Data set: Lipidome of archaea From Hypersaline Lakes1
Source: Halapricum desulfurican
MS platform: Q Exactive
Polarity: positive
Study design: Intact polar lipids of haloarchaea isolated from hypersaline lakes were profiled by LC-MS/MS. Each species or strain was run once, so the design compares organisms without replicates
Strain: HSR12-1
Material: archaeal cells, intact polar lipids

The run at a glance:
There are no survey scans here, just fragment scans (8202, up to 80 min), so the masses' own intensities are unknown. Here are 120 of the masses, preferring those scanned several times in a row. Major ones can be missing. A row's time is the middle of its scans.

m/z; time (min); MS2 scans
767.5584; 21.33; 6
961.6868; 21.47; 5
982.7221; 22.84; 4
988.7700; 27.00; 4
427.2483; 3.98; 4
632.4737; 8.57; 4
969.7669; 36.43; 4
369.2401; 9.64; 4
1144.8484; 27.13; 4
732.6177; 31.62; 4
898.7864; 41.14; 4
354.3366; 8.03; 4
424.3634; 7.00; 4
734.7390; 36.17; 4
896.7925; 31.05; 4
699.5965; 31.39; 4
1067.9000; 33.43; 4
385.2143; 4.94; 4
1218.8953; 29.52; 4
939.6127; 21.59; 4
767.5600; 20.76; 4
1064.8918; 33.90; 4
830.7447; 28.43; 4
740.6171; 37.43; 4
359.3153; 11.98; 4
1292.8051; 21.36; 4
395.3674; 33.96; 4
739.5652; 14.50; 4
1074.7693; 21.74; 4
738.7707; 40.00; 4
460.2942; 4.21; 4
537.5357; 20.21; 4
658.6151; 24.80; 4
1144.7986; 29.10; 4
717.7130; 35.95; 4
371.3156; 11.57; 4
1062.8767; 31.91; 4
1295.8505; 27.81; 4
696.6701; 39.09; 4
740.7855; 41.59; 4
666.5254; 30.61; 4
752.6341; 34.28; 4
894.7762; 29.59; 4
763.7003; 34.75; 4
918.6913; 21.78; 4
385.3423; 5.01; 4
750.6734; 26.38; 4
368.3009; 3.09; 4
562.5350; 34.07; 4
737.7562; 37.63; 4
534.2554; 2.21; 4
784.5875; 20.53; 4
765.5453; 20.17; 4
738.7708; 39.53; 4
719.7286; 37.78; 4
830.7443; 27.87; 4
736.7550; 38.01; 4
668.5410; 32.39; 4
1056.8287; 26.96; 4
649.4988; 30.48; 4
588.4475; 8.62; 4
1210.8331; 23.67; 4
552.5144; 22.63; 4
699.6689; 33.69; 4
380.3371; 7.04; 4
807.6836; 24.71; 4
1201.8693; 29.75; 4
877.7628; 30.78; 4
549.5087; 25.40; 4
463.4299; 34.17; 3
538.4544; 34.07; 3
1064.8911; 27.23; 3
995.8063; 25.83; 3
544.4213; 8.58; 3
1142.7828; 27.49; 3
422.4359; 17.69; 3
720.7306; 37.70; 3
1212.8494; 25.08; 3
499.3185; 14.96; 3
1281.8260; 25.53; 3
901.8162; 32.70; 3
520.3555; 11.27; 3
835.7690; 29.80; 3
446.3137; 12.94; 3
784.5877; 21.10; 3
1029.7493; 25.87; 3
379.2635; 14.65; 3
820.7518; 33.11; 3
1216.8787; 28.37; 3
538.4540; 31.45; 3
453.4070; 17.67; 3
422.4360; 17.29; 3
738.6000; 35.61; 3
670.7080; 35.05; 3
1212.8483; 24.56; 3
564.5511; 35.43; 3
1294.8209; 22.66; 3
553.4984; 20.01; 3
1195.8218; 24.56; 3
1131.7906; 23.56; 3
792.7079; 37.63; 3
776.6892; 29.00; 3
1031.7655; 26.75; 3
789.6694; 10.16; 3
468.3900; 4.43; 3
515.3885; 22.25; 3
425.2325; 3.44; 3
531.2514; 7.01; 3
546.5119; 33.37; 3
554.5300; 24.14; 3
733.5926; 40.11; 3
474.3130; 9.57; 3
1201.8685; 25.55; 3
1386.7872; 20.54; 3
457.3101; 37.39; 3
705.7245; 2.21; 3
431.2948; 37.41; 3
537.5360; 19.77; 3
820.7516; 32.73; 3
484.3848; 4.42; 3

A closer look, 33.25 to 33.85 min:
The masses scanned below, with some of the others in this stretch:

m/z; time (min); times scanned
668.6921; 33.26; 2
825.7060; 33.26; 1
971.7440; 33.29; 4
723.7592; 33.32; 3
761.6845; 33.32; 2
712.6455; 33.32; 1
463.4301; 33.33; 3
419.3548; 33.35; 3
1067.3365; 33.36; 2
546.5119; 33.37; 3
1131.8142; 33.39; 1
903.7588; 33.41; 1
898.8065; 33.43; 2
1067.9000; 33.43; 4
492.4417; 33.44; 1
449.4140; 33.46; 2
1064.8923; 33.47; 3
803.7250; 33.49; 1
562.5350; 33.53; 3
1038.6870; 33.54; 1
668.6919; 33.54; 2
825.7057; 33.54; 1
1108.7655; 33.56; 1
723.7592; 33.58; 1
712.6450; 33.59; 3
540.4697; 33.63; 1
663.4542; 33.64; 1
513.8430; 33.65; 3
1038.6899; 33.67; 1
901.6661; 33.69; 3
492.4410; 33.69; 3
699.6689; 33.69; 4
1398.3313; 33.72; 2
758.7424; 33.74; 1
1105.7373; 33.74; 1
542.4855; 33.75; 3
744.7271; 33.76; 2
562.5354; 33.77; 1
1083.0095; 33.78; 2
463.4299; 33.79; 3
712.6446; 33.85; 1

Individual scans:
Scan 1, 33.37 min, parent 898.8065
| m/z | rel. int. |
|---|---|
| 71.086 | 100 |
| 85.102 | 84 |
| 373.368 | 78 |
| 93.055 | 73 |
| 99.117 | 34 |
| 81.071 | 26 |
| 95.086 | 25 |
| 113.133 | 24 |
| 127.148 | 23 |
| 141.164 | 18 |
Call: By mass alone: 141.164 C10H21+, 127.148 C9H19+, 113.133 C8H17+, 99.117 C7H15+, 95.086 C7H11+, 93.055 C3H9O3+, 85.102 C6H13+, 81.071 C6H9+, 71.086 C5H11+.

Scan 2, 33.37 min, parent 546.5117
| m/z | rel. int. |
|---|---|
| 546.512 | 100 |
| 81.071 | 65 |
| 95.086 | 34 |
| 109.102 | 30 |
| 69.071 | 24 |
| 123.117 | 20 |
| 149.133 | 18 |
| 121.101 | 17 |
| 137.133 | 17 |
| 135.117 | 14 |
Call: By mass alone: 137.133 C10H17+, 135.117 C10H15+, 123.117 C9H15+, 121.101 C9H13+, 109.102 C8H13+, 95.086 C7H11+, 81.071 C6H9+.

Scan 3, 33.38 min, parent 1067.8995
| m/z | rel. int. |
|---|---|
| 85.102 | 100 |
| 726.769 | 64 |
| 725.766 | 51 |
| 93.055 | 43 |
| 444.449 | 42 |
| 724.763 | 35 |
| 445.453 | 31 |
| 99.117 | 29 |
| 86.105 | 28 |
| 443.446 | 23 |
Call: By mass alone: 99.117 C7H15+, 93.055 C3H9O3+, 85.102 C6H13+.

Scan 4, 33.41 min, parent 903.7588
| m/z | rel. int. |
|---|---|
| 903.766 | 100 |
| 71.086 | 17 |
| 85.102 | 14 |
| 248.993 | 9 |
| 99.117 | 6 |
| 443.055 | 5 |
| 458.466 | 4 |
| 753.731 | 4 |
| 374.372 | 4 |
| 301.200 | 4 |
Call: By mass alone: 99.117 C7H15+, 85.102 C6H13+, 71.086 C5H11+.

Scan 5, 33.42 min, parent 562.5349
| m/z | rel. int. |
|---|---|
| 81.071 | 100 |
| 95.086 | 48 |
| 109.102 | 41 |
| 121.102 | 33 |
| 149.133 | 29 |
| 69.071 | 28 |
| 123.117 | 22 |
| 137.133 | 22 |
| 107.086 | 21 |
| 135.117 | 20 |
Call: The ion is C40H68N+.
Annotated peaks: 69.071 C5H9+; 81.071 C6H9+; 95.086 C7H11+; 107.086 C8H11+; 109.102 C8H13+; 121.102 C9H13+; 123.117 C9H15+; 135.117 C10H15+; 137.133 C10H17+; 149.133 C11H17+

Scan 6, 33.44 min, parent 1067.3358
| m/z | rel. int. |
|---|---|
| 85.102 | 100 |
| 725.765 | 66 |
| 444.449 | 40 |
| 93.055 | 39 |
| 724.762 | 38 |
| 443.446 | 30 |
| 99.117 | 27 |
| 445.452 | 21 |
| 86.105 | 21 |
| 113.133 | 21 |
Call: By mass alone: 113.133 C8H17+, 99.117 C7H15+, 93.055 C3H9O3+, 85.102 C6H13+.

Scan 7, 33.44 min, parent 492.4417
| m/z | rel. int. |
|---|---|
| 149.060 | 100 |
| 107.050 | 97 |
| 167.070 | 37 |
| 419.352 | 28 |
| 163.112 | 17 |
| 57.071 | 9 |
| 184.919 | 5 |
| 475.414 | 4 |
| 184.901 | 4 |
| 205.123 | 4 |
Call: Tentatively octadecyl 3-(3-tert-butyl-4-hydroxyphenyl)propanoate, CCCCCCCCCCCCCCCCCCOC(=O)CCc1ccc(O)c(C(C)(C)C)c1 or a related isomer (C31H54O3, [M+NH4]+). Class: Fatty Acyls.
Candidates for C31H54O3 [M+NH4]+, with the chance of each: octadecyl 3-(3-tert-butyl-4-hydroxyphenyl)propanoate, CCCCCCCCCCCCCCCCCCOC(=O)CCc1ccc(O)c(C(C)(C)C)c1: 0.41; tetradecyl 3-(3,5-ditert-butyl-4-hydroxyphenyl)propanoate, CCCCCCCCCCCCCCOC(=O)CCc1cc(C(C)(C)C)c(O)c(C(C)(C)C)c1: 0.04; none of these: 0.55
Annotated peaks: 57.071 C4H9+; 107.050 C7H7O+; 149.060 C9H9O2+; 163.112 C11H15O+; 167.070 C9H11O3+

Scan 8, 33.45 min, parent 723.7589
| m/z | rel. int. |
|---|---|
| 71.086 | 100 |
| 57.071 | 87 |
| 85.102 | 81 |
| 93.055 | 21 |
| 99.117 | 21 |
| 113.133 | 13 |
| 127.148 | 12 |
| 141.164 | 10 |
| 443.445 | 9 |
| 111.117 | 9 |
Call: C48H99O3+; most likely C48H98O3 as [M+H]+. No structure assigned.
Candidates for C48H98O3 [M+H]+, with the chance of each: CC(C)CCCC(C)CCCC(C)CCCC(C)CCCC(C)CCOC(CO)COCCC(C)CCCC(C)CCCC(C)CCCC(C)C: 0.08; CC(C)CCCC(C)CCCC(C)CCCC(C)CCCC(C)CCOCC(CO)OCCC(C)CCCC(C)CCCC(C)CCCC(C)C (in silico): 0.03; none of these: 0.89
Annotated peaks: 57.071 C4H9+; 71.086 C5H11+; 85.102 C6H13+; 93.055 C3H9O3+; 99.117 C7H15+; 111.117 C8H15+; 113.133 C8H17+; 127.148 C9H19+; 141.164 C10H21+

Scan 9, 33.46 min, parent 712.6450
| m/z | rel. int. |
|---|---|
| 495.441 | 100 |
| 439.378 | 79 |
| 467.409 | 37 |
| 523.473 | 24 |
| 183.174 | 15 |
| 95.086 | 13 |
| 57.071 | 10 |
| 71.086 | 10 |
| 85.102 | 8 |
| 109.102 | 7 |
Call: Lipid: TG 40:0 (C43H82O6, [M+NH4]+).
Annotated peaks: 57.071 C4H9+; 71.086 C5H11+; 85.102 C6H13+; 95.086 C7H11+; 109.102 C8H13+

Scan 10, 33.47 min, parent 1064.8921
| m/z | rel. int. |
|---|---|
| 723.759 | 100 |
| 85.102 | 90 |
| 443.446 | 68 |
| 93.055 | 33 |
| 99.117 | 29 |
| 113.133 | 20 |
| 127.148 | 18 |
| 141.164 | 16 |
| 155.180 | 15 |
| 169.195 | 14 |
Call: By mass alone: 127.148 C9H19+, 113.133 C8H17+, 99.117 C7H15+, 93.055 C3H9O3+, 85.102 C6H13+.

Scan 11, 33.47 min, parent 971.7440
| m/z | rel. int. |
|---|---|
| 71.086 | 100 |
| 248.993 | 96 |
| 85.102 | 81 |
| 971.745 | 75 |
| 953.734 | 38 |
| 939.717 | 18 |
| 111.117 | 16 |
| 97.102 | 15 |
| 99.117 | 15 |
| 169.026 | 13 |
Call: By mass alone: 111.117 C8H15+, 99.117 C7H15+, 97.102 C7H13+, 85.102 C6H13+, 71.086 C5H11+.

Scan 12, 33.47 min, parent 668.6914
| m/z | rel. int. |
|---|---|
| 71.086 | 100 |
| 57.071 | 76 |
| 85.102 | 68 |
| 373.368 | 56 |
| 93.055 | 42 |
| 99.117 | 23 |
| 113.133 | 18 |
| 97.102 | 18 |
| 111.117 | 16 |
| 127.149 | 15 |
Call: C43H90NO3+; most likely C43H86O3 as [M+NH4]+. No structure assigned.
Annotated peaks: 57.071 C4H9+; 71.086 C5H11+; 85.102 C6H13+; 93.055 C3H9O3+; 97.102 C7H13+; 99.117 C7H15+; 111.117 C8H15+; 113.133 C8H17+; 127.149 C9H19+

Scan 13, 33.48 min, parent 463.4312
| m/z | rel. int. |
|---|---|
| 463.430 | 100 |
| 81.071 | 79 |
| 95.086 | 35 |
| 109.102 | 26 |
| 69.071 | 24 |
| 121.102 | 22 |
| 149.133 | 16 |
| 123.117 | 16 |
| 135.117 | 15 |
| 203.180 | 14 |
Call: Ranked ion formulas (unconfirmed): C34H55+, score 0.55. Under C34H55+: fragments: 203.180 C15H23+, 149.133 C11H17+, 135.117 C10H15+, 123.117 C9H15+, 121.102 C9H13+, 109.102 C8H13+, 95.086 C7H11+, 81.071 C6H9+, 69.071 C5H9+.

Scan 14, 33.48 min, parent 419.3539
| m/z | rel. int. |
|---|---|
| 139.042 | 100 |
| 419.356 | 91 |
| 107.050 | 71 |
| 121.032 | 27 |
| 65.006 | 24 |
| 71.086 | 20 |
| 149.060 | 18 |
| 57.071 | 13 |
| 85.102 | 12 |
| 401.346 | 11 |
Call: Ion formula probably C27H47O3+. A better scan would help confirm this.

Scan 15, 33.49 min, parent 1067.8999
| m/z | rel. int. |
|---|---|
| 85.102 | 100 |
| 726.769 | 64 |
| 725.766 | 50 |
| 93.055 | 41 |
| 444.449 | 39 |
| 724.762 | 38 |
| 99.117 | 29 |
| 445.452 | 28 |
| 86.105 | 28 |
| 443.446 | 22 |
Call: By mass alone: 99.117 C7H15+, 93.055 C3H9O3+, 85.102 C6H13+.

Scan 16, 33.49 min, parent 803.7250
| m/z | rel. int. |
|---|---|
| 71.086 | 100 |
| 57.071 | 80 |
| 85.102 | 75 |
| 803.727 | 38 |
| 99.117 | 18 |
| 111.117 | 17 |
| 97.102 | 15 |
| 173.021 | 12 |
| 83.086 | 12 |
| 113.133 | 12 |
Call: Ion formula probably C48H100O6P+.
Annotated peaks: 57.071 C4H9+; 71.086 C5H11+; 83.086 C6H11+; 85.102 C6H13+; 97.102 C7H13+; 99.117 C7H15+; 111.117 C8H15+; 113.133 C8H17+; 173.021 C3H10O6P+; 803.727 C48H100O6P+ precursor

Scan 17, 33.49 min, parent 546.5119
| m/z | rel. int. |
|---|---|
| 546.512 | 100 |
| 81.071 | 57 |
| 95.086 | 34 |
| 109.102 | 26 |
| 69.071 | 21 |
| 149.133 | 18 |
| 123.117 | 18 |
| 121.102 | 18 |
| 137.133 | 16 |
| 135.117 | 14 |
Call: By mass alone: 149.133 C11H17+, 137.133 C10H17+, 135.117 C10H15+, 123.117 C9H15+, 121.102 C9H13+, 109.102 C8H13+, 95.086 C7H11+, 81.071 C6H9+.

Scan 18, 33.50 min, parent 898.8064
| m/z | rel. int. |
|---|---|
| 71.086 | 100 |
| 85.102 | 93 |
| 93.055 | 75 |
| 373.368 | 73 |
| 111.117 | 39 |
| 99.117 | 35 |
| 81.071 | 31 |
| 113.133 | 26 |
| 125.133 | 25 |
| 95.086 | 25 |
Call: By mass alone: 125.133 C9H17+, 113.133 C8H17+, 111.117 C8H15+, 99.117 C7H15+, 95.086 C7H11+, 93.055 C3H9O3+, 85.102 C6H13+, 81.071 C6H9+.

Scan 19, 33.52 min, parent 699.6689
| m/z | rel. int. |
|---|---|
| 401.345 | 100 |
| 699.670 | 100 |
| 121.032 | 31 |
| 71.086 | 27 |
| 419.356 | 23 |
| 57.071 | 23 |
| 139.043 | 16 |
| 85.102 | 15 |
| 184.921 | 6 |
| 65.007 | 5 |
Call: By mass alone: 85.102 C6H13+, 71.086 C5H11+.

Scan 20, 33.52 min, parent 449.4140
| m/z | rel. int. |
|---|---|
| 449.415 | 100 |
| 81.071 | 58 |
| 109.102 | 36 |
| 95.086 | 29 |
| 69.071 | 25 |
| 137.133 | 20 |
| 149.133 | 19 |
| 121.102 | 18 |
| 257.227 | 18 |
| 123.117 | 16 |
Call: Ranked ion formulas (unconfirmed): C33H53+, score 0.58. Under C33H53+: fragment formulas: 149.133 C11H17+, 137.133 C10H17+, 123.117 C9H15+, 121.102 C9H13+, 109.102 C8H13+, 95.086 C7H11+, 81.071 C6H9+, 69.071 C5H9+.

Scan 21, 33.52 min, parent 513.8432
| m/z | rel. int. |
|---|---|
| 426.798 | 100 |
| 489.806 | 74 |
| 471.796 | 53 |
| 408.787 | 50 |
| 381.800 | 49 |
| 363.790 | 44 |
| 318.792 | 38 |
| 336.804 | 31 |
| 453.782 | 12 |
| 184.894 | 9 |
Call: Likely inorganic or metal-containing ion.

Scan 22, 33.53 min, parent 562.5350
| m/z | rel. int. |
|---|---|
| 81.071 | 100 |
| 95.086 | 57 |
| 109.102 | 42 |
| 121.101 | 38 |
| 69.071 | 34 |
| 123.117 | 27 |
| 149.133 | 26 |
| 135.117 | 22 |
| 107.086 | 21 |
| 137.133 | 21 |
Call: The ion is C40H68N+.
Annotated peaks: 69.071 C5H9+; 81.071 C6H9+; 95.086 C7H11+; 107.086 C8H11+; 109.102 C8H13+; 121.101 C9H13+; 123.117 C9H15+; 135.117 C10H15+; 137.133 C10H17+; 149.133 C11H17+

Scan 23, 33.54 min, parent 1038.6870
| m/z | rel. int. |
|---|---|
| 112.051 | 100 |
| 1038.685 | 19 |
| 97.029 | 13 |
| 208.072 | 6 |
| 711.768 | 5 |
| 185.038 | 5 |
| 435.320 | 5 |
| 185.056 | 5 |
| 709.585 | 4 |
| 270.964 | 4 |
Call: Tentatively CDP-2,3-bis-O-(phytanyl)-glycerol, CC(C)CCCC(C)CCCC(C)CCCC(C)CCOCC(COP(=O)(O)OP(=O)(O)OCC1OC(n2ccc(N)nc2=O)C(O)C1O)OCCC(C)CCCC(C)CCCC(C)CCCC(C)C or a related isomer (C52H101N3O13P2, [M+H]+).
Candidates for C52H101N3O13P2 [M+H]+, with the chance of each: CDP-2,3-bis-O-(phytanyl)-glycerol, CC(C)CCCC(C)CCCC(C)CCCC(C)CCOCC(COP(=O)(O)OP(=O)(O)OCC1OC(n2ccc(N)nc2=O)C(O)C1O)OCCC(C)CCCC(C)CCCC(C)CCCC(C)C: 0.35; none of these: 0.65
Annotated peaks: 97.029 C5H5O2+; 112.051 C4H6N3O+; 185.038 C8H10O3P+; 185.056 C7H9N2O4+; 208.072 C9H10N3O3+; 1038.685 C52H102N3O13P2+ precursor

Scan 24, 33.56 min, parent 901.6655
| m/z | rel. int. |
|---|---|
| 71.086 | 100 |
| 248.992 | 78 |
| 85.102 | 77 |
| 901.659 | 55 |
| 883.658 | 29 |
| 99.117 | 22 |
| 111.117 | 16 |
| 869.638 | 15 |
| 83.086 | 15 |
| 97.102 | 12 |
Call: Mass differences fit H2O to 883.658. By mass alone: 111.117 C8H15+, 99.117 C7H15+, 97.102 C7H13+, 85.102 C6H13+, 83.086 C6H11+.

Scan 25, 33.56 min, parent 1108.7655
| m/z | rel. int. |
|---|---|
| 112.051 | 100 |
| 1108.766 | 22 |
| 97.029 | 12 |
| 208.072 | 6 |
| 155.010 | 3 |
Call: By mass alone: 112.051 C4H6N3O+, 97.029 C5H5O2+.

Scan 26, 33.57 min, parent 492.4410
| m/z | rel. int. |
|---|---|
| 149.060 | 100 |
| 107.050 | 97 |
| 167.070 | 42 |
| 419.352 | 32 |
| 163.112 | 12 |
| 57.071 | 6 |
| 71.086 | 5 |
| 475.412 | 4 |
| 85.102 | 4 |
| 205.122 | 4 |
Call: Tentatively octadecyl 3-(3-tert-butyl-4-hydroxyphenyl)propanoate, CCCCCCCCCCCCCCCCCCOC(=O)CCc1ccc(O)c(C(C)(C)C)c1 or a related isomer (C31H54O3, [M+NH4]+).
Candidates for C31H54O3 [M+NH4]+, with the chance of each: octadecyl 3-(3-tert-butyl-4-hydroxyphenyl)propanoate, CCCCCCCCCCCCCCCCCCOC(=O)CCc1ccc(O)c(C(C)(C)C)c1: 0.41; tetradecyl 3-(3,5-ditert-butyl-4-hydroxyphenyl)propanoate, CCCCCCCCCCCCCCOC(=O)CCc1cc(C(C)(C)C)c(O)c(C(C)(C)C)c1: 0.04; none of these: 0.55
Annotated peaks: 57.071 C4H9+; 71.086 C5H11+; 107.050 C7H7O+; 149.060 C9H9O2+; 163.112 C11H15O+; 167.070 C9H11O3+

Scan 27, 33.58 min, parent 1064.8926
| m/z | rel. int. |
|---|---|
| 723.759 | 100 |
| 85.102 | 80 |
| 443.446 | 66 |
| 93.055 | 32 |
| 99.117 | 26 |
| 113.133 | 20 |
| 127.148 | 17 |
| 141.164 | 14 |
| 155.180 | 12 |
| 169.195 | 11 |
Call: By mass alone: 127.148 C9H19+, 113.133 C8H17+, 99.117 C7H15+, 93.055 C3H9O3+, 85.102 C6H13+.

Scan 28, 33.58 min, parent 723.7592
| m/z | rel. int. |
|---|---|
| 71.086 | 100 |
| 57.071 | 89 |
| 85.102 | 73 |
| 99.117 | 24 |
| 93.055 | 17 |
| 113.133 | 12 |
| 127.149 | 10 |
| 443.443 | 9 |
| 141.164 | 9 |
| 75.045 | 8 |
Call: C48H99O3+; most likely C48H98O3 as [M+H]+. No structure assigned.
Candidates for C48H98O3 [M+H]+, with the chance of each: CC(C)CCCC(C)CCCC(C)CCCC(C)CCCC(C)CCOC(CO)COCCC(C)CCCC(C)CCCC(C)CCCC(C)C: 0.08; CC(C)CCCC(C)CCCC(C)CCCC(C)CCCC(C)CCOCC(CO)OCCC(C)CCCC(C)CCCC(C)CCCC(C)C (in silico): 0.03; none of these: 0.89
Annotated peaks: 57.071 C4H9+; 71.086 C5H11+; 75.045 C3H7O2+; 85.102 C6H13+; 93.055 C3H9O3+; 99.117 C7H15+; 113.133 C8H17+; 127.149 C9H19+; 141.164 C10H21+

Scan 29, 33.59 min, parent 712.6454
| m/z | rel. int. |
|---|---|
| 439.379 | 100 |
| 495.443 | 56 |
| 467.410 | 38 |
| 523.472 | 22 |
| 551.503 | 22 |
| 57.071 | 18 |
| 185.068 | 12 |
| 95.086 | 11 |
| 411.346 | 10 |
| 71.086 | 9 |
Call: Lipid: TG 40:0 (C43H82O6, [M+NH4]+).
Annotated peaks: 57.071 C4H9+; 71.086 C5H11+; 95.086 C7H11+; 495.443 C31H59O4+

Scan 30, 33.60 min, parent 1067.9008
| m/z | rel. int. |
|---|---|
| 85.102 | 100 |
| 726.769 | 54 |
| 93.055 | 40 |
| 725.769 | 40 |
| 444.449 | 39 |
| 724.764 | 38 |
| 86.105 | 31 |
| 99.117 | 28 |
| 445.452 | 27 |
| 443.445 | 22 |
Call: By mass alone: 99.117 C7H15+, 93.055 C3H9O3+, 85.102 C6H13+.

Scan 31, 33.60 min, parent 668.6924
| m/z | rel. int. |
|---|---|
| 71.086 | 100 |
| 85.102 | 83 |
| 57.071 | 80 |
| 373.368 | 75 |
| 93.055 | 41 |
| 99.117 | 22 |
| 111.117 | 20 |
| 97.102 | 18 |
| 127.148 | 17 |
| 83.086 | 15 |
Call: C43H90NO3+; most likely C43H86O3 as [M+NH4]+. No structure assigned.
Annotated peaks: 57.071 C4H9+; 71.086 C5H11+; 83.086 C6H11+; 85.102 C6H13+; 93.055 C3H9O3+; 97.102 C7H13+; 99.117 C7H15+; 111.117 C8H15+; 127.148 C9H19+

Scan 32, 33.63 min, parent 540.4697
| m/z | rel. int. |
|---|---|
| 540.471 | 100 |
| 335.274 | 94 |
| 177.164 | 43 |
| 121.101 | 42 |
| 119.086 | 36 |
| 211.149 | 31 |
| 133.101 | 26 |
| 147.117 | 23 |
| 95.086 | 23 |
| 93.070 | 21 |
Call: By mass alone: 147.117 C11H15+, 121.101 C9H13+, 119.086 C9H11+, 95.086 C7H11+, 93.070 C7H9+.

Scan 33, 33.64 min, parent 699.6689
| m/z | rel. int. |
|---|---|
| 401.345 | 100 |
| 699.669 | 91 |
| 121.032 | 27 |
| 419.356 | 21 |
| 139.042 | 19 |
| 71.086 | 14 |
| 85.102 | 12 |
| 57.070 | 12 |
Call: By mass alone: 85.102 C6H13+, 71.086 C5H11+, 57.070 C4H9+.

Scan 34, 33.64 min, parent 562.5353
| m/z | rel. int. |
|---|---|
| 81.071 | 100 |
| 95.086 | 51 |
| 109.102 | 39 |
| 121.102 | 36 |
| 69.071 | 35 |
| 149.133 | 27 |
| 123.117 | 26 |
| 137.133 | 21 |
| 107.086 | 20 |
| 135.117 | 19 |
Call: The ion is C40H68N+.
Annotated peaks: 69.071 C5H9+; 81.071 C6H9+; 95.086 C7H11+; 107.086 C8H11+; 109.102 C8H13+; 121.102 C9H13+; 123.117 C9H15+; 135.117 C10H15+; 137.133 C10H17+; 149.133 C11H17+

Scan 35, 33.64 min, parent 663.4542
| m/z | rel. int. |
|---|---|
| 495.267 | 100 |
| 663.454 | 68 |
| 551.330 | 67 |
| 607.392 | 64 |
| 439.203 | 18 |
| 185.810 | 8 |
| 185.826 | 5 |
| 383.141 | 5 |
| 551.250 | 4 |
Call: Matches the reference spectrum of Tris(2,4-di-tert-butylphenyl)phosphate. Formula C42H63O4P, ion [M+H]+, structure CC(C)(C)c1ccc(OP(=O)(Oc2ccc(C(C)(C)C)cc2C(C)(C)C)Oc2ccc(C(C)(C)C)cc2C(C)(C)C)c(C(C)(C)C)c1.
Annotated peaks: 551.330 C34H48O4P+; 607.392 C38H56O4P+ loss of C4H8; 663.454 C42H64O4P+ precursor

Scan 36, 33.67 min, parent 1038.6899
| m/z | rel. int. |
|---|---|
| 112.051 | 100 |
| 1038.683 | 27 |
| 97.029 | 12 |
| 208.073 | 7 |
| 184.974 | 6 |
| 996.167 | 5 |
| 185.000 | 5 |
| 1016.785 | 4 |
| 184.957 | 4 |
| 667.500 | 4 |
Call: Tentatively CDP-2,3-bis-O-(phytanyl)-glycerol, CC(C)CCCC(C)CCCC(C)CCCC(C)CCOCC(COP(=O)(O)OP(=O)(O)OCC1OC(n2ccc(N)nc2=O)C(O)C1O)OCCC(C)CCCC(C)CCCC(C)CCCC(C)C or a related isomer (C52H101N3O13P2, [M+H]+).
Candidates for C52H101N3O13P2 [M+H]+, with the chance of each: CDP-2,3-bis-O-(phytanyl)-glycerol, CC(C)CCCC(C)CCCC(C)CCCC(C)CCOCC(COP(=O)(O)OP(=O)(O)OCC1OC(n2ccc(N)nc2=O)C(O)C1O)OCCC(C)CCCC(C)CCCC(C)CCCC(C)C: 0.35; none of these: 0.65
Annotated peaks: 97.029 C5H5O2+; 112.051 C4H6N3O+; 185.000 C7H6O4P+; 208.073 C9H10N3O3+; 1038.683 C52H102N3O13P2+ precursor

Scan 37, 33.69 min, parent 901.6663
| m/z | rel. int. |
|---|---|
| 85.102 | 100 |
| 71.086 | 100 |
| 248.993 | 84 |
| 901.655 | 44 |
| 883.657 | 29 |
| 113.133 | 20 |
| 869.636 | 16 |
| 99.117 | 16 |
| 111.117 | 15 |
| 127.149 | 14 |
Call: Tentatively PGP-Me, COP(=O)(O)OCC(O)COP(=O)(O)OCC(COCCC(C)CCCC(C)CCCC(C)CCCC(C)C)OCCC(C)CCCC(C)CCCC(C)CCCC(C)C or a related isomer (C47H98O11P2, [M+H]+).
Annotated peaks: 71.086 C5H11+; 85.102 C6H13+; 99.117 C7H15+; 111.117 C8H15+; 113.133 C8H17+; 127.149 C9H19+; 248.993 C4H11O8P2+; 883.657 C47H97O10P2+ loss of H2O

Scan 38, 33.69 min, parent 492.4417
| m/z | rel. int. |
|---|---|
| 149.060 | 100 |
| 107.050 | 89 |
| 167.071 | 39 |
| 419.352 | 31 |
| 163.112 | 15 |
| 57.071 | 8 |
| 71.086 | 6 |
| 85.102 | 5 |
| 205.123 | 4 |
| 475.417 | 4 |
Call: Tentatively octadecyl 3-(3-tert-butyl-4-hydroxyphenyl)propanoate, CCCCCCCCCCCCCCCCCCOC(=O)CCc1ccc(O)c(C(C)(C)C)c1 or a related isomer (C31H54O3, [M+NH4]+).
Candidates for C31H54O3 [M+NH4]+, with the chance of each: octadecyl 3-(3-tert-butyl-4-hydroxyphenyl)propanoate, CCCCCCCCCCCCCCCCCCOC(=O)CCc1ccc(O)c(C(C)(C)C)c1: 0.41; tetradecyl 3-(3,5-ditert-butyl-4-hydroxyphenyl)propanoate, CCCCCCCCCCCCCCOC(=O)CCc1cc(C(C)(C)C)c(O)c(C(C)(C)C)c1: 0.04; none of these: 0.55
Annotated peaks: 57.071 C4H9+; 71.086 C5H11+; 85.102 C6H13+; 107.050 C7H7O+; 149.060 C9H9O2+; 163.112 C11H15O+; 167.071 C9H11O3+; 205.123 C13H17O2+; 475.417 C31H55O3+ loss of NH3

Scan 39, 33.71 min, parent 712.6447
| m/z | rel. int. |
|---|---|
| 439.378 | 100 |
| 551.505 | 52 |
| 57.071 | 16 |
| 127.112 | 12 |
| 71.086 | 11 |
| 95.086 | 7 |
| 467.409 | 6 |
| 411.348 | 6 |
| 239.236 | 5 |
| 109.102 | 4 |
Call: Level 3: TG 40:0 | C43H82O6 | [M+NH4]+.
Annotated peaks: 57.071 C4H9+; 71.086 C5H11+; 95.086 C7H11+; 127.112 C8H15O+; 411.348 C25H47O4+; 551.505 C35H67O4+

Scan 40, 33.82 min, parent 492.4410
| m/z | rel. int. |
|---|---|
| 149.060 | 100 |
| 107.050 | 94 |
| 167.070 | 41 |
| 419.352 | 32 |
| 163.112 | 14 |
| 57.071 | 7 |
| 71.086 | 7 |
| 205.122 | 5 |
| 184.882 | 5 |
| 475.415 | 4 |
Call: Tentatively octadecyl 3-(3-tert-butyl-4-hydroxyphenyl)propanoate, CCCCCCCCCCCCCCCCCCOC(=O)CCc1ccc(O)c(C(C)(C)C)c1 or a related isomer (C31H54O3, [M+NH4]+).
Candidates for C31H54O3 [M+NH4]+, with the chance of each: octadecyl 3-(3-tert-butyl-4-hydroxyphenyl)propanoate, CCCCCCCCCCCCCCCCCCOC(=O)CCc1ccc(O)c(C(C)(C)C)c1: 0.41; tetradecyl 3-(3,5-ditert-butyl-4-hydroxyphenyl)propanoate, CCCCCCCCCCCCCCOC(=O)CCc1cc(C(C)(C)C)c(O)c(C(C)(C)C)c1: 0.04; none of these: 0.55
Annotated peaks: 57.071 C4H9+; 71.086 C5H11+; 107.050 C7H7O+; 149.060 C9H9O2+; 163.112 C11H15O+; 167.070 C9H11O3+; 205.122 C13H17O2+

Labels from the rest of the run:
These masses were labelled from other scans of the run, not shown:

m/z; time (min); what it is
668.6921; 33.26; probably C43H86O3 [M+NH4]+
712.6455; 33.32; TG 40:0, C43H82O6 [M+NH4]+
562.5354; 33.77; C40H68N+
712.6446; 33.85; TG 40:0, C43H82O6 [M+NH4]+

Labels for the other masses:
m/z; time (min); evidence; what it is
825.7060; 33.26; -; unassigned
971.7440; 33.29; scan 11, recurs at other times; unassigned (perhaps background, or a peak's tail)
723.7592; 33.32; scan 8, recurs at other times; probably C48H98O3 [M+H]+ (perhaps background, or a peak's tail)
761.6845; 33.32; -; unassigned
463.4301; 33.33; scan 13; unassigned
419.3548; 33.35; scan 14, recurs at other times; tentatively C27H47O3+ (perhaps background, or a peak's tail)
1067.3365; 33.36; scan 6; unassigned
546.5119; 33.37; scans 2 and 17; unassigned
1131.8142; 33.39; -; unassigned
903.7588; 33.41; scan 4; unassigned
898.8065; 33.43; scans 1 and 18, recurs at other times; unassigned (perhaps background, or a peak's tail)
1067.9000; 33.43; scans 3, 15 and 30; unassigned
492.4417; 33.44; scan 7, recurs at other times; tentatively octadecyl 3-(3-tert-butyl-4-hydroxyphenyl)propanoate or an isomer, C31H54O3 [M+NH4]+, usually a lab contaminant (perhaps background, or a peak's tail)
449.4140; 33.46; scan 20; unassigned
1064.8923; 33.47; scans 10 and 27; unassigned
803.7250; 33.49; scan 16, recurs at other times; tentatively C48H100O6P+ (perhaps background, or a peak's tail)
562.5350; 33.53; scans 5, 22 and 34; C40H68N+
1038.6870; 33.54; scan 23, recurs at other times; tentatively CDP-2,3-bis-O-(phytanyl)-glycerol or an isomer, C52H101N3O13P2 [M+H]+ (perhaps background, or a peak's tail)
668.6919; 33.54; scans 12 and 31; probably C43H86O3 [M+NH4]+
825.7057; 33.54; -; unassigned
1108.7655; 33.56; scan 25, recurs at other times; unassigned (perhaps background, or a peak's tail)
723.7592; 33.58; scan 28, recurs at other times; probably C48H98O3 [M+H]+ (perhaps background, or a peak's tail)
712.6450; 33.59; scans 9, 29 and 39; TG 40:0, C43H82O6 [M+NH4]+
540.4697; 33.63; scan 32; unassigned
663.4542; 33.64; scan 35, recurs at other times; putatively Tris(2,4-di-tert-butylphenyl)phosphate, C42H63O4P [M+H]+, usually a lab contaminant (perhaps background, or a peak's tail)
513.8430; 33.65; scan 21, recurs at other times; probably an inorganic or metal-containing ion (perhaps background, or a peak's tail)
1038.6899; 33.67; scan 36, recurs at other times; tentatively CDP-2,3-bis-O-(phytanyl)-glycerol or an isomer, C52H101N3O13P2 [M+H]+ (perhaps background, or a peak's tail)
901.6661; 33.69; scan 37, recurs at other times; tentatively PGP-Me or an isomer, C47H98O11P2 [M+H]+ (perhaps background, or a peak's tail)
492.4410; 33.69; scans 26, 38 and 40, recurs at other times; tentatively octadecyl 3-(3-tert-butyl-4-hydroxyphenyl)propanoate or an isomer, C31H54O3 [M+NH4]+, usually a lab contaminant (perhaps background, or a peak's tail)
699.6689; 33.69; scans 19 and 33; unassigned
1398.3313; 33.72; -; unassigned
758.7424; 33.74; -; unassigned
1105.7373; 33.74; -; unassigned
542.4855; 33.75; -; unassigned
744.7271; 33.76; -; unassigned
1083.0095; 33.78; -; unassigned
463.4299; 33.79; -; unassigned